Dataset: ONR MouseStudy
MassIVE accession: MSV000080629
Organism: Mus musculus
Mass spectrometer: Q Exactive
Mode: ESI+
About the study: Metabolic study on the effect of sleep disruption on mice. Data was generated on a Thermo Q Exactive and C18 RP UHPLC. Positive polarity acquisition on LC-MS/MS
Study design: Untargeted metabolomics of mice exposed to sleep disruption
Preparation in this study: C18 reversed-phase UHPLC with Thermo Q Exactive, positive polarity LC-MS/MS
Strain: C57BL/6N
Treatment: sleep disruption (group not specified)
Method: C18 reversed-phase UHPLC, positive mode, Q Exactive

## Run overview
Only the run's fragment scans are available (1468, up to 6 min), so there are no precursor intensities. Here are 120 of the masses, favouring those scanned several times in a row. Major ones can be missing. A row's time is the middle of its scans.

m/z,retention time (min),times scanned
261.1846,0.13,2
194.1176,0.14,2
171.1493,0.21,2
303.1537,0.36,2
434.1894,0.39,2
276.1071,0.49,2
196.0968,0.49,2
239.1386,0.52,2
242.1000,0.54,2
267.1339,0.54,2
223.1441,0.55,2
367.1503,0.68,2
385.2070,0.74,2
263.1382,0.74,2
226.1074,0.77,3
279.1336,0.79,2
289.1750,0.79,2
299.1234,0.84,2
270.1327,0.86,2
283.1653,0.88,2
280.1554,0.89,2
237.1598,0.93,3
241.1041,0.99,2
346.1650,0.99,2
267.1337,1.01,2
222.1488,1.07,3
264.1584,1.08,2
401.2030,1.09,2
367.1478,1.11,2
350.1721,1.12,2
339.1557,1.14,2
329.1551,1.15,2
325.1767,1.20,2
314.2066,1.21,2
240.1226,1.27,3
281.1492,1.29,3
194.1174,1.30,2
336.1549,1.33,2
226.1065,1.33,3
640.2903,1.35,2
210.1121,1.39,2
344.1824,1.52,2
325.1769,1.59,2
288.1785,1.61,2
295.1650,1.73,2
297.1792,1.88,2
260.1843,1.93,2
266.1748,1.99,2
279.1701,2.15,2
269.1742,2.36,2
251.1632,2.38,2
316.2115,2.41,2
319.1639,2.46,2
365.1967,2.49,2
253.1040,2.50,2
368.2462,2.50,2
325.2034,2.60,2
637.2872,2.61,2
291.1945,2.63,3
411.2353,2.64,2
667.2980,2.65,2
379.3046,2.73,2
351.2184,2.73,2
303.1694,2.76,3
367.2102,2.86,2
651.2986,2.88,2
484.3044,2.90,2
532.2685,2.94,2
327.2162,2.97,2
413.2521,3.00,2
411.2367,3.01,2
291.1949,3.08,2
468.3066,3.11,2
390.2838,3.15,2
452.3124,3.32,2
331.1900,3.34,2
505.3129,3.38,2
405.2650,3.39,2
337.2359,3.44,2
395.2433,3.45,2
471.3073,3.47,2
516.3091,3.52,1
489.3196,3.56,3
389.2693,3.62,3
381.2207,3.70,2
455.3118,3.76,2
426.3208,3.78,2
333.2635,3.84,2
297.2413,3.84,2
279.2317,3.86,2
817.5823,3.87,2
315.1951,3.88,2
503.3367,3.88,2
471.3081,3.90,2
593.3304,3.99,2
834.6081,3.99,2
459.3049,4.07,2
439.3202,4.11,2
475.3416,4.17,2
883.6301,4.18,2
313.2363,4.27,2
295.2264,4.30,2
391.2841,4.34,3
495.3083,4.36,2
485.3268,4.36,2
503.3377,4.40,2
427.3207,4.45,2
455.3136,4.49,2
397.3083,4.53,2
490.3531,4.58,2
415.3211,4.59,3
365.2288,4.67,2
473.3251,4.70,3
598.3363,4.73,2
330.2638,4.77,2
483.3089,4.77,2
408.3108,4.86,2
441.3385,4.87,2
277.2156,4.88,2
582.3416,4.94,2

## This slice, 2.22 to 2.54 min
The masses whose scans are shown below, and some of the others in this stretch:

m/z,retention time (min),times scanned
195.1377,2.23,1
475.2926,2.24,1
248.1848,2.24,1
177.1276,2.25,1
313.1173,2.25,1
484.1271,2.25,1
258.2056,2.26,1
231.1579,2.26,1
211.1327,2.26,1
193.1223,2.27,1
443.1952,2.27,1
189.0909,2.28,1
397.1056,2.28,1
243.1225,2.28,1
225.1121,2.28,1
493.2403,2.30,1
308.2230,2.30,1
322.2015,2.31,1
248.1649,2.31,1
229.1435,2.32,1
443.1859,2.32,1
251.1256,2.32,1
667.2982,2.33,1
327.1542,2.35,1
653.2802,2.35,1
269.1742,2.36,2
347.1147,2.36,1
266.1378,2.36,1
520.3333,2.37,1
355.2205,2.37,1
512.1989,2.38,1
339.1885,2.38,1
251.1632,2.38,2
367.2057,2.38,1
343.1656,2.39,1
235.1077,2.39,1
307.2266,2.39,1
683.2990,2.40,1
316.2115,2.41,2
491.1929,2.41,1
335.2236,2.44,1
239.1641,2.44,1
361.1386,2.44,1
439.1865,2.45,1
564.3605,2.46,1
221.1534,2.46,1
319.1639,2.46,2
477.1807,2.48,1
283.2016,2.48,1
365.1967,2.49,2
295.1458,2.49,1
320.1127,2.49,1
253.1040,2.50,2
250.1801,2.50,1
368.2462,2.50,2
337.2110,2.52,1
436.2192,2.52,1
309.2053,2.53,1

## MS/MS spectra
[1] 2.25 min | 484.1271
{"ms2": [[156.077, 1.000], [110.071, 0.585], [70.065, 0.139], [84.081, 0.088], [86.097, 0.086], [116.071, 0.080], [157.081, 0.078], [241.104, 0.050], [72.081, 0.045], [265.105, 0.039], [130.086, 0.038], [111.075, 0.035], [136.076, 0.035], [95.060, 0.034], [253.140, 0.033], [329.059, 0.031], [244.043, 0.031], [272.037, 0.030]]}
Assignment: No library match. No formula scored well. Small ions: 116.071 C5H10NO2+, 86.097 C5H12N+, 84.081 C5H10N+, 70.065 C4H8N+.

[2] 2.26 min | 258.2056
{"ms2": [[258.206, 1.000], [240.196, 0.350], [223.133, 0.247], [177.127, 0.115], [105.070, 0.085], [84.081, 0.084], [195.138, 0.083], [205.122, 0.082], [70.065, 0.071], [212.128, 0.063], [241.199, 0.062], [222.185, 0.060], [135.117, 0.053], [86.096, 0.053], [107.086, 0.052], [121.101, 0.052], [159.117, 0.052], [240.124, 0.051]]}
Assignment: Ion C14H28NO3+, likely [M+H]+ of C14H27NO3; structure open.
Peak assignments:
- 258.206 C14H28NO3+ precursor
- 240.196 C14H26NO2+ (H2O lost)
- 222.185 C14H24NO+ (2 H2O lost)
- 195.138 C12H19O2+
- 177.127 C12H17O+
- 159.117 C12H15+
- 135.117 C10H15+
- 107.086 C8H11+
- 105.070 C8H9+
- 86.096 C5H12N+
- 84.081 C5H10N+
- 70.065 C4H8N+

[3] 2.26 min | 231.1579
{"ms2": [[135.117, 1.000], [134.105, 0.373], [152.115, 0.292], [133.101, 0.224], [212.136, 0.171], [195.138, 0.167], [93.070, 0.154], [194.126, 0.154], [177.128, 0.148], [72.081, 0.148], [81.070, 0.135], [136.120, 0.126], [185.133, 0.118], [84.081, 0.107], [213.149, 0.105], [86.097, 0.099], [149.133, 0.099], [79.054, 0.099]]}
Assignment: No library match. No formula scored well. Small ions: 86.097 C5H12N+, 84.081 C5H10N+, 81.070 C6H9+, 72.081 C4H10N+.

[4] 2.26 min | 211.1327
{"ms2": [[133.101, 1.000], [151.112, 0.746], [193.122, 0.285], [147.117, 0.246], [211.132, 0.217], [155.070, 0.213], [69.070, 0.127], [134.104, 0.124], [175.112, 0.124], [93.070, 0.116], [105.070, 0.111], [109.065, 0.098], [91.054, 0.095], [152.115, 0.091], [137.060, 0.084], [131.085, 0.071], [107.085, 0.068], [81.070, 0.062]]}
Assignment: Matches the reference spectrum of Jasmonic acid. Formula C12H18O3, ion [M+H]+, structure CCC=CCC1C(=O)CCC1CC(=O)O. Compound class: Lipids and lipid-like molecules / Fatty Acyls.
Peak assignments:
- 211.132 C12H19O3+ precursor
- 193.122 C12H17O2+ (H2O lost)
- 175.112 C12H15O+ (2 H2O lost)
- 155.070 C8H11O3+ (*CC1C(=O)CCC1CC(=O)O)
- 151.112 C10H15O+ (*C1CCC(=O)C1CC=CCC)
- 147.117 C11H15+ (CH2O2 + H2O lost)
- 137.060 C8H9O2+ (C4H10O lost)
- 131.085 C10H11+
- 109.065 C7H9O+
- 107.085 C8H11+
- 105.070 C8H9+
- 93.070 C7H9+
- 91.054 C7H7+
- 81.070 C6H9+
- 69.070 C5H9+ (*CC=CCC)

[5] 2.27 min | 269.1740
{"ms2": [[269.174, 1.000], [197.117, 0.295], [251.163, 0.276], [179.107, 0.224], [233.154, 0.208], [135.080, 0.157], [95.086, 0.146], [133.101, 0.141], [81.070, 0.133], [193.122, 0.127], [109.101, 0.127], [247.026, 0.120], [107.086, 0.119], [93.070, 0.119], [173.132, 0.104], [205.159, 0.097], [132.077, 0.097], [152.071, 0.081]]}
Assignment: The ion is best explained as C15H25O4+.
Peak assignments:
- 269.174 C15H25O4+ precursor
- 251.163 C15H23O3+ (H2O lost)
- 233.154 C15H21O2+ (2 H2O lost)
- 205.159 C14H21O+ (CH2O2 + H2O lost)
- 197.117 C11H17O3+ (C4H8O lost)
- 193.122 C12H17O2+ (C3H8O2 lost)
- 179.107 C11H15O2+ (C4H10O2 lost)
- 173.132 C13H17+
- 135.080 C9H11O+
- 109.101 C8H13+
- 107.086 C8H11+
- 95.086 C7H11+
- 93.070 C7H9+
- 81.070 C6H9+

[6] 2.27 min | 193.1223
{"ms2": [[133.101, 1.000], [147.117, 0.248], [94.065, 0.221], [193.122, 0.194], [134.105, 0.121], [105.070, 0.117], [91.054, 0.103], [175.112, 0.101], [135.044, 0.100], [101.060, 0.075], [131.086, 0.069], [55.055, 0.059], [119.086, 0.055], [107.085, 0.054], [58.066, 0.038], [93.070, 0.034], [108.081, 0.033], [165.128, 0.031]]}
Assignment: Appears at about the same time as scan 4, and together they fit one molecule, C12H18O3, as [M+H]+ there and [M+H-H2O]+ here. The ion is then C12H17O2+.
Structure candidates for C12H16O2 [M+H]+, most likely first:
- CC(=O)OC1CC2CC1C1CC=CC21, p=0.11
- C=C(C)C1C=CC2(C)OC(=O)CC2C1, p=0.06
- other, p=0.83
Peak assignments:
- 193.122 C12H17O2+ precursor
- 175.112 C12H15O+ (H2O lost)
- 147.117 C11H15+ (CH2O2 lost)
- 135.044 C8H7O2+ (C4H10 lost)
- 131.086 C10H11+ (C2H6O2 lost)
- 119.086 C9H11+ (C3H6O2 lost)
- 107.085 C8H11+ (C4H6O2 lost)
- 105.070 C8H9+ (C4H8O2 lost)
- 101.060 C5H9O2+ (C7H8 lost)
- 91.054 C7H7+
- 55.055 C4H7+

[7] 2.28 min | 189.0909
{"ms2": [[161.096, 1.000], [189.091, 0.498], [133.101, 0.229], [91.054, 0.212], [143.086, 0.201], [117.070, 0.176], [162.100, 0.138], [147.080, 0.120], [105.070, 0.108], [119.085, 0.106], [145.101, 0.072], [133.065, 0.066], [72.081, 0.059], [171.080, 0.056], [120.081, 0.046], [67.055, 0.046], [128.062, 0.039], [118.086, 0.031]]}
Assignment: Composition C12H13O2+; not identified further.
Peak assignments:
- 189.091 C12H13O2+ precursor
- 171.080 C12H11O+ (H2O lost)
- 161.096 C11H13O+ (CO lost)
- 147.080 C10H11O+ (C2H2O lost)
- 145.101 C11H13+ (CO2 lost)
- 143.086 C11H11+ (CH2O2 lost)
- 133.065 C9H9O+ (C3H4O lost)
- 119.085 C9H11+ (C3H2O2 lost)
- 117.070 C9H9+ (C3H4O2 lost)
- 105.070 C8H9+ (C4H4O2 lost)
- 91.054 C7H7+ (C5H6O2 lost)
- 67.055 C5H7+

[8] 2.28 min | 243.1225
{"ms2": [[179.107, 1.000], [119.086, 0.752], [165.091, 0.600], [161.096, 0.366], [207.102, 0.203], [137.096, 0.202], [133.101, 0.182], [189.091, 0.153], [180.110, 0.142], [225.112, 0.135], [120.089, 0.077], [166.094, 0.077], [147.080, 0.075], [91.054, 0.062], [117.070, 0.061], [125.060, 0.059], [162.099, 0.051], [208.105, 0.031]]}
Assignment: Composition C12H19O5+; not identified further.
Peak assignments:
- 225.112 C12H17O4+ (H2O lost)
- 207.102 C12H15O3+ (2 H2O lost)
- 189.091 C12H13O2+ (3 H2O lost)
- 179.107 C11H15O2+ (CH2O2 + H2O lost)
- 165.091 C10H13O2+ (C2H6O3 lost)
- 161.096 C11H13O+
- 147.080 C10H11O+
- 137.096 C9H13O+
- 125.060 C7H9O2+
- 119.086 C9H11+
- 117.070 C9H9+
- 91.054 C7H7+

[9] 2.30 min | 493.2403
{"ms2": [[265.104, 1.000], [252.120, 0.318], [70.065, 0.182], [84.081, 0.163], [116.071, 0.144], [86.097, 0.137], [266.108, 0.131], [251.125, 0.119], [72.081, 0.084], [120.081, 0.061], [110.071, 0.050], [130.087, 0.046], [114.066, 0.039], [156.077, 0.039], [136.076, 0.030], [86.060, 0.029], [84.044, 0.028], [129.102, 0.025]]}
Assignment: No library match. No formula scored well. Small ions: 120.081 C8H10N+, 116.071 C5H10NO2+, 86.097 C5H12N+, 84.081 C5H10N+, 72.081 C4H10N+, 70.065 C4H8N+. Possible markers: 84.081 (lysine or pipecolate immonium), 70.065 (proline immonium).

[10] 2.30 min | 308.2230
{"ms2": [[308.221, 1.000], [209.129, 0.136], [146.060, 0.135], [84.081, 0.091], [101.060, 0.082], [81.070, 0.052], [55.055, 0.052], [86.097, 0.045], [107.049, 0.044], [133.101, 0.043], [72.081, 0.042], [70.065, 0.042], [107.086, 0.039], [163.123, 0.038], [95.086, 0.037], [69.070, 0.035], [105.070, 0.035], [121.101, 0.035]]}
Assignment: Ion formula probably C18H30NO3+.
Peak assignments:
- 308.221 C18H30NO3+ precursor
- 146.060 C9H8NO+
- 107.086 C8H11+
- 107.049 C7H7O+
- 105.070 C8H9+
- 101.060 C5H9O2+
- 95.086 C7H11+
- 86.097 C5H12N+
- 84.081 C5H10N+
- 81.070 C6H9+
- 72.081 C4H10N+
- 70.065 C4H8N+
- 69.070 C5H9+
- 55.055 C4H7+

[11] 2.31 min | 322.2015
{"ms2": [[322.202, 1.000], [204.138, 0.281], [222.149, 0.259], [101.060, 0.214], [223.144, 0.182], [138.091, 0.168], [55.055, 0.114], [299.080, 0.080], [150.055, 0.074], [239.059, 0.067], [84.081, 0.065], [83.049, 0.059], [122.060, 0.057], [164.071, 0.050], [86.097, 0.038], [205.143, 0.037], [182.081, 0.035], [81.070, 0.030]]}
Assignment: Ion formula probably C18H28NO4+.
Peak assignments:
- 322.202 C18H28NO4+ precursor
- 222.149 C13H20NO2+
- 204.138 C13H18NO+
- 182.081 C9H12NO3+
- 164.071 C9H10NO2+
- 150.055 C8H8NO2+
- 138.091 C8H12NO+
- 122.060 C7H8NO+
- 101.060 C5H9O2+
- 86.097 C5H12N+
- 84.081 C5H10N+
- 83.049 C5H7O+
- 81.070 C6H9+
- 55.055 C4H7+

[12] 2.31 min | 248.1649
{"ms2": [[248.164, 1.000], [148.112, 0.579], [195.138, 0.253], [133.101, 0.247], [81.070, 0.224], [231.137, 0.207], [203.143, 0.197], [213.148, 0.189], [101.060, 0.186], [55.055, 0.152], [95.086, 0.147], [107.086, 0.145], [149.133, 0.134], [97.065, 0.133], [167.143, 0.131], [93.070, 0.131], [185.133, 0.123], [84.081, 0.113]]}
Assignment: Ion formula probably C15H22NO2+.
Structure candidates for C15H18O2 [M+NH4]+, most likely first:
- Dehydrocostus lactone, C=C1C(=O)OC2C1CCC(=C)C1CCC(=C)C12, p=0.18
- other, p=0.82
Peak assignments:
- 248.164 C15H22NO2+ precursor
- 231.137 C15H19O2+ (NH3 lost)
- 203.143 C14H19O+ (CH3NO lost)
- 195.138 C12H19O2+ (C3H3N lost)
- 185.133 C14H17+ (CH5NO2 lost)
- 167.143 C11H19O+ (C4H3NO lost)
- 149.133 C11H17+ (C4H5NO2 lost)
- 148.112 C10H14N+
- 107.086 C8H11+
- 101.060 C5H9O2+
- 97.065 C6H9O+
- 95.086 C7H11+
- 93.070 C7H9+
- 84.081 C5H10N+
- 81.070 C6H9+
- 55.055 C4H7+

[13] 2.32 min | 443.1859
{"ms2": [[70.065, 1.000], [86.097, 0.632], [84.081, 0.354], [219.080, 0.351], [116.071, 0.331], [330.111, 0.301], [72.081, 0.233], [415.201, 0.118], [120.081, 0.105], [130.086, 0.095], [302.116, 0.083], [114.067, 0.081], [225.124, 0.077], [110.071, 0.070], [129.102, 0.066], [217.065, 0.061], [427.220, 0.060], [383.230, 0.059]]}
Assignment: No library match. No formula scored well. Small ions: 130.086 C6H12NO2+, 129.102 C6H13N2O+, 120.081 C8H10N+, 116.071 C5H10NO2+, 86.097 C5H12N+, 84.081 C5H10N+, 72.081 C4H10N+, 70.065 C4H8N+. Possible markers: 86.097 (leucine or isoleucine immonium), 84.081 (lysine or pipecolate immonium), 70.065 (proline immonium).

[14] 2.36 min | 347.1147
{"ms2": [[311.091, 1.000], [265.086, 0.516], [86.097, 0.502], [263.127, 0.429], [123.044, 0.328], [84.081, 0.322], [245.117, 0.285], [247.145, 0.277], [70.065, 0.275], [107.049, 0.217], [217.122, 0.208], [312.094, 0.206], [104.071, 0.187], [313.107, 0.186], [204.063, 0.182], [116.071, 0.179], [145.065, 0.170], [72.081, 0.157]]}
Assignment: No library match. No formula scored well. Small ions: 123.044 C7H7O2+, 116.071 C5H10NO2+, 104.071 C4H10NO2+, 86.097 C5H12N+, 84.081 C5H10N+, 72.081 C4H10N+, 70.065 C4H8N+. Possible markers: 84.081 (lysine or pipecolate immonium), 70.065 (proline immonium).

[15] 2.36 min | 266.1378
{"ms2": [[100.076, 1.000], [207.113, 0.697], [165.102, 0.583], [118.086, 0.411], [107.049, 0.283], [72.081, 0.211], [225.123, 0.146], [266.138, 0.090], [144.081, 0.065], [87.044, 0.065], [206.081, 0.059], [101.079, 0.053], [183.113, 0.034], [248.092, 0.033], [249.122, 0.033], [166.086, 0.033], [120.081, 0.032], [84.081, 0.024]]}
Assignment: Ion formula probably C14H20NO4+.
Peak assignments:
- 266.138 C14H20NO4+ precursor
- 206.081 C11H12NO3+ (C3H8O lost)
- 144.081 C10H10N+
- 118.086 C5H12NO2+
- 107.049 C7H7O+
- 100.076 C5H10NO+
- 87.044 C4H7O2+
- 72.081 C4H10N+

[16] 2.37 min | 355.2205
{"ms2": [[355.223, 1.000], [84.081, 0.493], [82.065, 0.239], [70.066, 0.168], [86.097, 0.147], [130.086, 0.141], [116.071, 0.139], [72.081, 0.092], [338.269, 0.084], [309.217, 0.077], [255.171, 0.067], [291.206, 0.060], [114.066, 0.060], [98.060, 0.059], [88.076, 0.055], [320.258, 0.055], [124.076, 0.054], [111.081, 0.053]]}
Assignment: Ion C18H31N2O5+, likely [M+H]+ of C18H30N2O5; structure open.
Peak assignments:
- 355.223 C18H31N2O5+ precursor
- 309.217 C17H29N2O3+ (CH2O2 lost)
- 291.206 C17H27N2O2+ (CH2O2 + H2O lost)
- 255.171 C13H23N2O3+
- 130.086 C6H12NO2+
- 124.076 C7H10NO+
- 116.071 C5H10NO2+
- 111.081 C7H11O+
- 98.060 C5H8NO+
- 88.076 C4H10NO+
- 86.097 C5H12N+
- 84.081 C5H10N+
- 82.065 C5H8N+
- 72.081 C4H10N+
- 70.066 C4H8N+

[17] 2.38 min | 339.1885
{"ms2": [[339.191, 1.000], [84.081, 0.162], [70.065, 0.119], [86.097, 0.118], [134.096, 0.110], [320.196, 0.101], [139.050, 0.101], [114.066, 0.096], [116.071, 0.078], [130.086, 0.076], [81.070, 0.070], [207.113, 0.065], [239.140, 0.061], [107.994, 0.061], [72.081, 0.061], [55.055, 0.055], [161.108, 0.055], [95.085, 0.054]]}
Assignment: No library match. No formula scored well. Small ions: 139.050 C6H7N2O2+, 134.096 C9H12N+, 116.071 C5H10NO2+, 95.085 C7H11+, 86.097 C5H12N+, 84.081 C5H10N+, 81.070 C6H9+, 72.081 C4H10N+, 70.065 C4H8N+, 55.055 C4H7+. Possible markers: 86.097 (leucine or isoleucine immonium), 84.081 (lysine or pipecolate immonium), 70.065 (proline immonium).

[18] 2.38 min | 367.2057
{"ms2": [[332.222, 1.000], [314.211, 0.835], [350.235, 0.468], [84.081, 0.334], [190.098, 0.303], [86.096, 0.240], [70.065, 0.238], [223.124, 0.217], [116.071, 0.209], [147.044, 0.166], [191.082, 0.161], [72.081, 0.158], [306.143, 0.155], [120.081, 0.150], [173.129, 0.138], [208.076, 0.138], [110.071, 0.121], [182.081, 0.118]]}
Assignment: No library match. No formula scored well. Small ions: 120.081 C8H10N+, 116.071 C5H10NO2+, 110.071 C5H8N3+, 86.096 C5H12N+, 84.081 C5H10N+, 72.081 C4H10N+, 70.065 C4H8N+. Possible markers: 86.096 (leucine or isoleucine immonium), 84.081 (lysine or pipecolate immonium), 70.065 (proline immonium).

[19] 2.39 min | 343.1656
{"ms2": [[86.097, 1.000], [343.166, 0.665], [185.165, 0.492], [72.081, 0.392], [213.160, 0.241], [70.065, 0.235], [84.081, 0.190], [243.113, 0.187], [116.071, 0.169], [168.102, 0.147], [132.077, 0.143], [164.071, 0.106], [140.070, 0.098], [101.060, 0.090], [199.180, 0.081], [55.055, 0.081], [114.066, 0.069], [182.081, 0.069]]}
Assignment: Ion formula probably C19H23N2O4+. Another ion of the same compound would help confirm this.
Peak assignments:
- 343.166 C19H23N2O4+ precursor
- 243.113 C14H15N2O2+
- 182.081 C9H12NO3+
- 168.102 C9H14NO2+
- 164.071 C9H10NO2+
- 140.070 C7H10NO2+
- 116.071 C5H10NO2+
- 101.060 C5H9O2+
- 86.097 C5H12N+
- 84.081 C5H10N+
- 72.081 C4H10N+
- 70.065 C4H8N+
- 55.055 C4H7+

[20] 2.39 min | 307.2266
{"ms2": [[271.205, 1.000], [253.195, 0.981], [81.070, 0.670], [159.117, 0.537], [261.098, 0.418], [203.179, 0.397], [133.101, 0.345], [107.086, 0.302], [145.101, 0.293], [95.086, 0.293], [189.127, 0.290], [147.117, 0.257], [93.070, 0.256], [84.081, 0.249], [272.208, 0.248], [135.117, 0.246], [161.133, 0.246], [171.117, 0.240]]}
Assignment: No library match. No formula scored well. Mass differences fit 2 H2O to 271.205, 3 H2O to 253.195. Small ions: 161.133 C12H17+, 159.117 C12H15+, 147.117 C11H15+, 145.101 C11H13+, 135.117 C10H15+, 107.086 C8H11+, 95.086 C7H11+, 93.070 C7H9+, 84.081 C5H10N+, 81.070 C6H9+. Possible markers: 84.081 (lysine or pipecolate immonium).

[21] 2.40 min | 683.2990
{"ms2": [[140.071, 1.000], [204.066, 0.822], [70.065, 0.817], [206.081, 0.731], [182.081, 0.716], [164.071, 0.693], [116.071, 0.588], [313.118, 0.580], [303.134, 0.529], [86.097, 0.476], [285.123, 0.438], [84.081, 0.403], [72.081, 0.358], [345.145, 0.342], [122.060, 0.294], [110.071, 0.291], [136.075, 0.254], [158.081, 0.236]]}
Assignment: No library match. No formula scored well. Small ions: 140.071 C7H10NO2+, 116.071 C5H10NO2+, 86.097 C5H12N+, 84.081 C5H10N+, 72.081 C4H10N+, 70.065 C4H8N+. Possible markers: 86.097 (leucine or isoleucine immonium), 84.081 (lysine or pipecolate immonium), 70.065 (proline immonium).

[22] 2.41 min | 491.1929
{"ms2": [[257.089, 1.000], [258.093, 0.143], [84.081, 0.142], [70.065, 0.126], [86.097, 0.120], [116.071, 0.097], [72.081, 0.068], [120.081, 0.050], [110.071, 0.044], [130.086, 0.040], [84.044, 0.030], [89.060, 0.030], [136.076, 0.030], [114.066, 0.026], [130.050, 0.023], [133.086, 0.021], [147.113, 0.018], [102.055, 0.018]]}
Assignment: Ion formula probably C24H28N4NaO6+.
Peak assignments:
- 120.081 C8H10N+
- 116.071 C5H10NO2+
- 110.071 C5H8N3+
- 86.097 C5H12N+
- 84.081 C5H10N+
- 72.081 C4H10N+
- 70.065 C4H8N+

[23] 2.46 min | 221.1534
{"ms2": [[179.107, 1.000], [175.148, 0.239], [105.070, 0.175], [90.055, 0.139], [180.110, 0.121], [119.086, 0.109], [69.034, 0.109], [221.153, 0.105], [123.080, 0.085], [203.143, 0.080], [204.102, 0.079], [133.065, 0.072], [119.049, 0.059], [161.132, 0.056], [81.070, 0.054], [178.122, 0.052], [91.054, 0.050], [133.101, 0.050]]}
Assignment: Ion C14H21O2+, likely [M+H]+ of C14H20O2; structure open.
Structure candidates for C14H20O2 [M+H]+, most likely first:
- C=C1CC2(C=C(C)CCC2C(C)C)OC1=O, p=0.06
- Rhodocorane H, CC1=CC(=C2C(C)CCC2C(C)C)OC1=O, p=0.04
- CC(C)C1CC2(C)C(=CC(=O)CC2C)C1=O, p=0.04
- other, p=0.86
Peak assignments:
- 221.153 C14H21O2+ precursor
- 203.143 C14H19O+ (H2O lost)
- 179.107 C11H15O2+ (C3H6 lost)
- 175.148 C13H19+ (CH2O2 lost)
- 161.132 C12H17+ (C2H4O2 lost)
- 133.065 C9H9O+ (C5H12O lost)
- 123.080 C8H11O+ (C6H10O lost)
- 119.086 C9H11+
- 119.049 C8H7O+
- 105.070 C8H9+
- 91.054 C7H7+
- 81.070 C6H9+
- 69.034 C4H5O+

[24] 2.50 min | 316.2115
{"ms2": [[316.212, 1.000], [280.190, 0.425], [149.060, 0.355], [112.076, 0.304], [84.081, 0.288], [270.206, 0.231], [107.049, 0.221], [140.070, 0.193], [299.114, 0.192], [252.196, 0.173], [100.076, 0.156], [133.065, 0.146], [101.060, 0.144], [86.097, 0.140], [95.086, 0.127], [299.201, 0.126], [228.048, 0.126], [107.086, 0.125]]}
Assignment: A weak lead: CAR 9:1;O, C16H29NO5, [M+H]+. This scan alone may not settle the call.
Peak assignments:
- 316.212 C16H30NO5+ precursor
- 280.190 C16H26NO3+ (2 H2O lost)
- 270.206 C15H28NO3+ (CH2O2 lost)
- 252.196 C15H26NO2+ (CH2O2 + H2O lost)
- 149.060 C9H9O2+
- 140.070 C7H10NO2+
- 133.065 C9H9O+
- 112.076 C6H10NO+
- 107.086 C8H11+
- 107.049 C7H7O+
- 101.060 C5H9O2+
- 100.076 C5H10NO+
- 95.086 C7H11+
- 86.097 C5H12N+
- 84.081 C5H10N+

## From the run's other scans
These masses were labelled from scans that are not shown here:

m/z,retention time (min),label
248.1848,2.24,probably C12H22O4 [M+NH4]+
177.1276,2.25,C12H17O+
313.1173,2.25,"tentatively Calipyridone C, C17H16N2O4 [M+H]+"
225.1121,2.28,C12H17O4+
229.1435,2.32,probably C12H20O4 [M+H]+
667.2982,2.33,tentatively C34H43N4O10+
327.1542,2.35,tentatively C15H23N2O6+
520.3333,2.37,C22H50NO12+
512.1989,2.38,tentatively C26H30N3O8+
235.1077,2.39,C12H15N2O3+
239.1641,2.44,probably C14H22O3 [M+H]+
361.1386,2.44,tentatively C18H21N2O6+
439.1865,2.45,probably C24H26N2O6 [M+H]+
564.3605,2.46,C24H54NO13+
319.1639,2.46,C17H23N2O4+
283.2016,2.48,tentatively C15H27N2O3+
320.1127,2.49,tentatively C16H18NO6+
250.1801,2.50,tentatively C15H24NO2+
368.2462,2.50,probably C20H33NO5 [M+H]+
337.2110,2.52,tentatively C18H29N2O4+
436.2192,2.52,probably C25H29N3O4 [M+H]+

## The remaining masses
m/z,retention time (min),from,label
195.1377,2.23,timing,probably [M+H-2H2O]+ of the molecule that gives 248.1848 (C12H22O4)
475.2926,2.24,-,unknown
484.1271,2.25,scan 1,unknown
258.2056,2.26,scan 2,probably C14H27NO3 [M+H]+
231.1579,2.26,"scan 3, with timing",probably [M+H]+ of the molecule that gives 248.1848 (C12H22O4)
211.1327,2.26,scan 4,"putatively Jasmonic acid, C12H18O3 [M+H]+"
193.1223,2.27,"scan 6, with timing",probably [M+H-H2O]+ of the molecule that gives 211.1327 (putatively Jasmonic acid)
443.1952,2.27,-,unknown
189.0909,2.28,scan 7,C12H13O2+
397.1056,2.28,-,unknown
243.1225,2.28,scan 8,C12H19O5+
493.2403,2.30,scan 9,unknown
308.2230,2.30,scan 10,tentatively C18H30NO3+
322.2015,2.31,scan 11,tentatively C18H28NO4+
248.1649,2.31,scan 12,tentatively C15H22NO2+
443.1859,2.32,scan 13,unknown
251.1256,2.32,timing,probably [M+Na]+ of the molecule that gives 229.1435 (C12H20O4)
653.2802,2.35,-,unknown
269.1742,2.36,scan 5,C15H25O4+
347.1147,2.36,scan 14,unknown
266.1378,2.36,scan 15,tentatively C14H20NO4+
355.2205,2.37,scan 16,probably C18H30N2O5 [M+H]+
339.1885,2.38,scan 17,unknown
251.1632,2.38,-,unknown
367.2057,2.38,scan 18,unknown
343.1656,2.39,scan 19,tentatively C19H23N2O4+
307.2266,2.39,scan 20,unknown
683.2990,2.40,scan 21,unknown
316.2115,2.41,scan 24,"tentatively CAR 9:1;O, C16H29NO5 [M+H]+"
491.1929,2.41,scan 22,tentatively C24H28N4NaO6+
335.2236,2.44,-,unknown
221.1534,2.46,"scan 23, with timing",probably [M+H-H2O]+ of the molecule that gives 239.1641 (C14H22O3)
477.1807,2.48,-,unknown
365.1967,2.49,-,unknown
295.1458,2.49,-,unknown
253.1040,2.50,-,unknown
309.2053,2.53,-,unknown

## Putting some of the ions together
- At 2.24 min, 3 masses probably come from one molecule, C12H22O4: 248.1848 [M+NH4]+, 231.1579 [M+H]+ and 195.1377 [M+H-2H2O]+.
- At 2.26 min, 2 masses probably come from one molecule, putatively Jasmonic acid (C12H18O3): 211.1327 [M+H]+ and 193.1223 [M+H-H2O]+.
- At 2.32 min, 2 masses probably come from one molecule, C12H20O4: 229.1435 [M+H]+ and 251.1256 [M+Na]+.
- At 2.44 min, 2 masses probably come from one molecule, C14H22O3: 239.1641 [M+H]+ and 221.1534 [M+H-H2O]+.